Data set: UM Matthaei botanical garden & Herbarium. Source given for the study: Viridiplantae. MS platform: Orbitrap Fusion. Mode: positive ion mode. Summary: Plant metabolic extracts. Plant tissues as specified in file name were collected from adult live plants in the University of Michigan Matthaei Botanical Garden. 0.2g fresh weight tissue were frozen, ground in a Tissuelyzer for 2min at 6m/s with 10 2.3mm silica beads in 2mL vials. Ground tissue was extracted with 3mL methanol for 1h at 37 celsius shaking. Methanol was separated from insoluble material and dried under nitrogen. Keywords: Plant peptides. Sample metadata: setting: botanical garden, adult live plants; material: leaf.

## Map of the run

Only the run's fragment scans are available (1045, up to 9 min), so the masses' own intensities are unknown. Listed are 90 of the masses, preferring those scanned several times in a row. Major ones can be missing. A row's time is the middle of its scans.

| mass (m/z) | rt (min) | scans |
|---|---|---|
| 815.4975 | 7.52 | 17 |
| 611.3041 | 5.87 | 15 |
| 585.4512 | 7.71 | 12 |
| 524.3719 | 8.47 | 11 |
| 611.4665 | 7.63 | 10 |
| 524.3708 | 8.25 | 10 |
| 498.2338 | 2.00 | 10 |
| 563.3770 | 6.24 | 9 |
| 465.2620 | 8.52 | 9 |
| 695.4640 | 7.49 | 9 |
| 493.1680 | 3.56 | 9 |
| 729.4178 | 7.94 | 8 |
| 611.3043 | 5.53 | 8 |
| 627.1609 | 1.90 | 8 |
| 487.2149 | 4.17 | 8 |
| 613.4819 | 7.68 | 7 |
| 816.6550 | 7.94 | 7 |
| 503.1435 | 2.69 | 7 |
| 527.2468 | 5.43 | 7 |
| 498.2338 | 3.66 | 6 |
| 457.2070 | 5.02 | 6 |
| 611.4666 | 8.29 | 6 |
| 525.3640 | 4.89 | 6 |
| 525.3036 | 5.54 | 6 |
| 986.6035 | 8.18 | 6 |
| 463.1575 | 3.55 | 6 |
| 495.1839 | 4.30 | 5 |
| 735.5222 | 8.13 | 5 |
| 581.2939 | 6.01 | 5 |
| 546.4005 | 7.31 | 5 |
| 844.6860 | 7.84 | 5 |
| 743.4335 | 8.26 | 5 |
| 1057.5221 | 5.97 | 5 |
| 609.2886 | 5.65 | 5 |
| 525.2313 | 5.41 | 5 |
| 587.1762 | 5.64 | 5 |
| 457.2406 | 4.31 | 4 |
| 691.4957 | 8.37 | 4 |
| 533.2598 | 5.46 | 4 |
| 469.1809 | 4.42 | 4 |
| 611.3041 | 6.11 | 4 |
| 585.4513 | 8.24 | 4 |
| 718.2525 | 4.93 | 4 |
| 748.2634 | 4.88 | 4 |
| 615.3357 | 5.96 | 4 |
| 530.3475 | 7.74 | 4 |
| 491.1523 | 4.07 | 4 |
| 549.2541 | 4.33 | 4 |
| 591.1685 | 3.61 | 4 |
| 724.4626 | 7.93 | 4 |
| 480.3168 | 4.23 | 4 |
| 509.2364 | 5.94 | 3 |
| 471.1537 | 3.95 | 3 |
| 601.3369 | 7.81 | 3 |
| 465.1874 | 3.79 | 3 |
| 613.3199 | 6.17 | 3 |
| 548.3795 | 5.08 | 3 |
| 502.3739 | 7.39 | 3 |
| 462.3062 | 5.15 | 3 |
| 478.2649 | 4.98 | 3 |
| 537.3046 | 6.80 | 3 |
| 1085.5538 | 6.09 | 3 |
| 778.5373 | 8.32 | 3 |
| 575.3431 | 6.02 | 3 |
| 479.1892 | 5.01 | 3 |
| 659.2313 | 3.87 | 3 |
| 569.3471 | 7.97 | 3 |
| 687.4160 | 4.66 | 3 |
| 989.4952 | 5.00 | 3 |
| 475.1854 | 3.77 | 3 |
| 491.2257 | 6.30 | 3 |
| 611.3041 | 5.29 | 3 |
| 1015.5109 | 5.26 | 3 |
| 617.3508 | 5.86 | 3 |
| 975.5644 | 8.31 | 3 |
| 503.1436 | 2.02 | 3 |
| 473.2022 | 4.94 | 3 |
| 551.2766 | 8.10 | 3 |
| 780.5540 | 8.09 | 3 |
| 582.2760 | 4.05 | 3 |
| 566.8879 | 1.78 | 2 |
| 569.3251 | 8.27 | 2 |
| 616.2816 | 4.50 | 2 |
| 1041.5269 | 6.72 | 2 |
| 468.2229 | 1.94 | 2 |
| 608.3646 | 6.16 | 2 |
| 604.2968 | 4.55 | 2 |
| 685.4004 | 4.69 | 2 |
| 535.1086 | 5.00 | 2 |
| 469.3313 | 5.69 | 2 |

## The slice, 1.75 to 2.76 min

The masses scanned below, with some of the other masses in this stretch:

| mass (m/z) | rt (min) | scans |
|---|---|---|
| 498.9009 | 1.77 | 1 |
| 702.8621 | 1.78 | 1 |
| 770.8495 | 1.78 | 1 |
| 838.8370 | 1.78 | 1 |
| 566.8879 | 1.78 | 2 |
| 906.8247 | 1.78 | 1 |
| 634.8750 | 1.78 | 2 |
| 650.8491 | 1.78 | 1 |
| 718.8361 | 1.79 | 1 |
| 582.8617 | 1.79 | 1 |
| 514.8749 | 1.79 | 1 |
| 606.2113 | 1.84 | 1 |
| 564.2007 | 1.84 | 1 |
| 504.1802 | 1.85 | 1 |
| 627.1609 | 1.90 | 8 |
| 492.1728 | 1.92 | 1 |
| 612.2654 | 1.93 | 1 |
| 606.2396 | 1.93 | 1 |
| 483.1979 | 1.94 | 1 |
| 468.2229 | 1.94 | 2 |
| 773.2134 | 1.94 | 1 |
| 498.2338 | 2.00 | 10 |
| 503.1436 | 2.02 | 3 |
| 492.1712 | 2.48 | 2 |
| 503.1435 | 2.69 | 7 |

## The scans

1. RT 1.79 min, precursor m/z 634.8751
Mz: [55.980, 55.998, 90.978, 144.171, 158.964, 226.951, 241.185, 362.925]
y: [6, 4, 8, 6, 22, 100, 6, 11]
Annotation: Reads as salt cluster ion.

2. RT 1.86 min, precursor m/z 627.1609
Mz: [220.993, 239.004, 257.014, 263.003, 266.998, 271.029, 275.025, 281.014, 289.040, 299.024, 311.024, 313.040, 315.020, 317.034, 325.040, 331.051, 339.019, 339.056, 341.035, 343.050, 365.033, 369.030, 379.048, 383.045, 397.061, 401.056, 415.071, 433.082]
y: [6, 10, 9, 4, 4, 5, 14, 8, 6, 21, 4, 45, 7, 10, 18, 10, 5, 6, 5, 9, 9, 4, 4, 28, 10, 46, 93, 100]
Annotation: Tentative formulas, best first: C25H31N4O13S+, score 0.18. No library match.

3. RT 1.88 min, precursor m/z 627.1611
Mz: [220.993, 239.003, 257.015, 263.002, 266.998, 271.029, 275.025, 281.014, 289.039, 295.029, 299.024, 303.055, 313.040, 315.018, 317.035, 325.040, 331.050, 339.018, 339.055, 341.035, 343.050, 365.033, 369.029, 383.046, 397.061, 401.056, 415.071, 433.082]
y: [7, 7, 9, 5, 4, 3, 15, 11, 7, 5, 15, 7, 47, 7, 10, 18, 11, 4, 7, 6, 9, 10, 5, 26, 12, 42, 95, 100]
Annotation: Tentative formulas, best first: C25H31N4O13S+, score 0.12. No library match.

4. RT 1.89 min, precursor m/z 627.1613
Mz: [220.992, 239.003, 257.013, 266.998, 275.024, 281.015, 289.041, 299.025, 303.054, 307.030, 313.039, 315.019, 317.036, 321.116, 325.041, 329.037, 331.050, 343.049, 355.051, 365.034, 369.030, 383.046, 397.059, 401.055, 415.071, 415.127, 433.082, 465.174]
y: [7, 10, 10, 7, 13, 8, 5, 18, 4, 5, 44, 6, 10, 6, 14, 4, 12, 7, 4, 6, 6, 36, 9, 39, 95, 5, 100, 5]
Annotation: Tentative formulas, best first: C25H31N4O13S+, score 0.09. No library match.

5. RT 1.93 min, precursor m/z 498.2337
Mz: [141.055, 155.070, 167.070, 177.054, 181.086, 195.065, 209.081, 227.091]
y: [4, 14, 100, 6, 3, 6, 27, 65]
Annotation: Ion C24H36NO10+, likely [M+NH4]+ of C24H32O10; structure open.
Peak assignments: m/z 155.070 C8H11O3+; m/z 167.070 C9H11O3+; m/z 195.065 C10H11O4+; m/z 209.081 C11H13O4+; m/z 227.091 C11H15O5+

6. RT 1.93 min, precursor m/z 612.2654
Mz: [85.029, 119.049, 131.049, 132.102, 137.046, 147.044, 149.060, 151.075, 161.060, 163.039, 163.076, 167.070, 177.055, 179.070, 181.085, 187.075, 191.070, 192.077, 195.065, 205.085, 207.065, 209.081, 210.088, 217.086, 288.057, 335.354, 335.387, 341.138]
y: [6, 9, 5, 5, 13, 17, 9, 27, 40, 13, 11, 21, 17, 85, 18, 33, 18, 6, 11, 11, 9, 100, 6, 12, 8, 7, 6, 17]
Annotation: Ion C29H42NO13+, likely [M+NH4]+ of C29H38O13; structure open.
Peak assignments: m/z 85.029 C4H5O2+; m/z 119.049 C8H7O+; m/z 131.049 C9H7O+; m/z 137.046 C4H9O5+; m/z 147.044 C9H7O2+; m/z 149.060 C9H9O2+; m/z 151.075 C9H11O2+; m/z 161.060 C10H9O2+; m/z 163.039 C9H7O3+; m/z 163.076 C10H11O2+; m/z 167.070 C9H11O3+; m/z 177.055 C10H9O3+; m/z 179.070 C10H11O3+; m/z 187.075 C12H11O2+; m/z 191.070 C11H11O3+; m/z 195.065 C10H11O4+; m/z 207.065 C11H11O4+; m/z 209.081 C11H13O4+; m/z 217.086 C13H13O3+; m/z 288.057 C7H14NO11+

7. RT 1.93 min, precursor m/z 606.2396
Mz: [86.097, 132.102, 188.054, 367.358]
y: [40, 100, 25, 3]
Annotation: Best ion formula, uncertain: C26H40NO15+.
Peak assignments: m/z 86.097 C5H12N+; m/z 132.102 C6H14NO2+

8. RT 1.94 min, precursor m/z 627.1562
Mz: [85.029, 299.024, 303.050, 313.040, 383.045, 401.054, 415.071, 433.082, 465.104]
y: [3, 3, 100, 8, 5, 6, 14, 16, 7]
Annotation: Ion formula C27H31O17+; adduct and structure open. This scan alone may not settle the call.

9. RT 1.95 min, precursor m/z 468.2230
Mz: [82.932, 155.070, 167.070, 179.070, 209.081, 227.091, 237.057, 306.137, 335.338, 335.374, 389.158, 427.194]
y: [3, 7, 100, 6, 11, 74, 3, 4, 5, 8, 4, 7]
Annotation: Best ion formula, uncertain: C23H34NO9+. This spectrum alone may not be enough to confirm it.
Peak assignments: m/z 155.070 C8H11O3+; m/z 167.070 C9H11O3+; m/z 209.081 C11H13O4+

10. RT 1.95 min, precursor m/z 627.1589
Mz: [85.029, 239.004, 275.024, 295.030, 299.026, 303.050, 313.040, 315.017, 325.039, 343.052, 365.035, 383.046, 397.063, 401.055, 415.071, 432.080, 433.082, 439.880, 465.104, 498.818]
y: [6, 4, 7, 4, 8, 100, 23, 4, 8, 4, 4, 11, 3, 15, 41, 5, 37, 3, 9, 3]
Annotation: Best ion formula, uncertain: C27H31O17+. This scan alone may not settle the call.

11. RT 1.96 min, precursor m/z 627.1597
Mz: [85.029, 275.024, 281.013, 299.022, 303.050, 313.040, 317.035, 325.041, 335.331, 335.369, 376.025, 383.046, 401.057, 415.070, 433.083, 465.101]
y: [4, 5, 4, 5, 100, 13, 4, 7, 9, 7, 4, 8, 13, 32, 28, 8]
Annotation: Tentative formulas, best first: C25H31N4O13S+, score 0.25. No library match.

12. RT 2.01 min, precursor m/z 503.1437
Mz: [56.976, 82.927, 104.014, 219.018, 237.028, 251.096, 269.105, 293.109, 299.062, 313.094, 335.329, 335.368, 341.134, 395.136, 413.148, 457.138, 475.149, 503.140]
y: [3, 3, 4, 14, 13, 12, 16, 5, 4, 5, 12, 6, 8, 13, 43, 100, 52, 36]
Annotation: Best ion formula, uncertain: C25H24N2NaO8+. Another ion of the same compound would help confirm this.
Peak assignments: m/z 237.028 C11H6N2NaO3+; m/z 251.096 C16H13NO2+•; m/z 269.105 C17H14N2Na+; m/z 293.109 C21H13N2+; m/z 313.094 C14H17O8+ loss of C11H7N2Na; m/z 413.148 C23H22N2NaO4+ loss of C2H2O4; m/z 457.138 C24H22N2NaO6+ loss of CH2O2; m/z 475.149 C24H24N2NaO7+ loss of CO; m/z 503.140 precursor

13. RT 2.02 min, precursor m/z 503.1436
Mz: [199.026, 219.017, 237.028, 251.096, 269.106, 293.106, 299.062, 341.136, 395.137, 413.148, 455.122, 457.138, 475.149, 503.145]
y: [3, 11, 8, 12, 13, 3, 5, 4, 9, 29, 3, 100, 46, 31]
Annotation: Best ion formula, uncertain: C25H24N2NaO8+. Another ion of the same compound would help confirm this.
Peak assignments: m/z 237.028 C11H6N2NaO3+; m/z 251.096 C16H13NO2+•; m/z 269.106 C17H14N2Na+; m/z 395.137 C23H20N2NaO3+ loss of C2H4O5; m/z 413.148 C23H22N2NaO4+ loss of C2H2O4; m/z 457.138 C24H22N2NaO6+ loss of CH2O2; m/z 475.149 C24H24N2NaO7+ loss of CO; m/z 503.145 precursor

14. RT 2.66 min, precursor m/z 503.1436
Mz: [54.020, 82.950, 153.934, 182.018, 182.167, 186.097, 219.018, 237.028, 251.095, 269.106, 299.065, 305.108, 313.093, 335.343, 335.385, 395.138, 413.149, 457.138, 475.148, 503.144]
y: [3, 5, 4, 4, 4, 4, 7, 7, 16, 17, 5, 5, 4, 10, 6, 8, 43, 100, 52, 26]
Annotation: Tentative formulas, best first: C20H28N2O11P+, score 0.25. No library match.

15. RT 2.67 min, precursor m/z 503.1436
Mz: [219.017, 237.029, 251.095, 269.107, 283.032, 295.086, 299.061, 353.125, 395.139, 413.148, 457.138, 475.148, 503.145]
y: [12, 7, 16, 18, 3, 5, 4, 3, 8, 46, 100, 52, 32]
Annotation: Tentative formulas, best first: C20H28N2O11P+, score 0.25. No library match.

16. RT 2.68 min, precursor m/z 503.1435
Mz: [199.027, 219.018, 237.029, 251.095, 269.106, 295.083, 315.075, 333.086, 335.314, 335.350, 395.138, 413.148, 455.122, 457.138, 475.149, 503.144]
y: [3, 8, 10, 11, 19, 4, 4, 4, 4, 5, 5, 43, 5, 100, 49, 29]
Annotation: Tentative formulas, best first: C20H28N2O11P+, score 0.29. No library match.

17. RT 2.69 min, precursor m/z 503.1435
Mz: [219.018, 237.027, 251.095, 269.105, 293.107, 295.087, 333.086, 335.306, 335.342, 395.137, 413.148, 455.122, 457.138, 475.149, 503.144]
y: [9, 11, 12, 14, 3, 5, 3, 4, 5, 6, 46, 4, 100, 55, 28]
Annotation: Precursor loses CO to 475.149. Tentative formulas, best first: C20H28N2O11P+, score 0.11. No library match.

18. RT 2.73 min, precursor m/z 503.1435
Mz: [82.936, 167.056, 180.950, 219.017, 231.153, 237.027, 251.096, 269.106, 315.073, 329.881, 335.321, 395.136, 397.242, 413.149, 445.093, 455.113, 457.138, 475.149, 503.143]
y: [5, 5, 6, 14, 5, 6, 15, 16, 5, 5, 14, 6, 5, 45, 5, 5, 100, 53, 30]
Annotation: Precursor loses CO to 475.149. Tentative formulas, best first: C20H28N2O11P+, score 0.26; C22H28KN2O9+, score 0.14; C25H24N2NaO8+, score 0.10. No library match.

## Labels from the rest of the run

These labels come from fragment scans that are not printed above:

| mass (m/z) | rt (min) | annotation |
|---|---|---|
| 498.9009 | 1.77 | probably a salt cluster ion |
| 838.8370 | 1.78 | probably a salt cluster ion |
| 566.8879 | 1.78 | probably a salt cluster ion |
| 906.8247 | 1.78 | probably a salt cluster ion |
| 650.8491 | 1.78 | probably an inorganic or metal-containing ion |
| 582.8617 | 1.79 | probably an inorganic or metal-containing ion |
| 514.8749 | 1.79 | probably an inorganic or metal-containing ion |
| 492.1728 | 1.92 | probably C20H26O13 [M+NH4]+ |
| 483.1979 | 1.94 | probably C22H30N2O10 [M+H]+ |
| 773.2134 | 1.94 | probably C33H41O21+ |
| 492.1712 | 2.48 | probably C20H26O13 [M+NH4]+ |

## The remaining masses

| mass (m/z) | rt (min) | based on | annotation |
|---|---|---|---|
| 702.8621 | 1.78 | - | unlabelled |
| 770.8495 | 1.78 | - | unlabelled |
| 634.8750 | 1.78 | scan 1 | probably a salt cluster ion |
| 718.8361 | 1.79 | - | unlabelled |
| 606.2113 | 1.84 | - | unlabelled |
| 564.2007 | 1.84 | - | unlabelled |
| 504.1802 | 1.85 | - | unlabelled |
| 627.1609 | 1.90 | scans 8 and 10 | probably C27H31O17+ |
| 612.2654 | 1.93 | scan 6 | probably C29H38O13 [M+NH4]+ |
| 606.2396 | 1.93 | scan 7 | tentatively C26H40NO15+ |
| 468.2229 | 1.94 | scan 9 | tentatively C23H34NO9+ |
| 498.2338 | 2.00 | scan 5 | probably C24H32O10 [M+NH4]+ |
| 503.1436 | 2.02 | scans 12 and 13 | tentatively C25H24N2NaO8+ |
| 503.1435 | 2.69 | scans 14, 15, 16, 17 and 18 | unlabelled |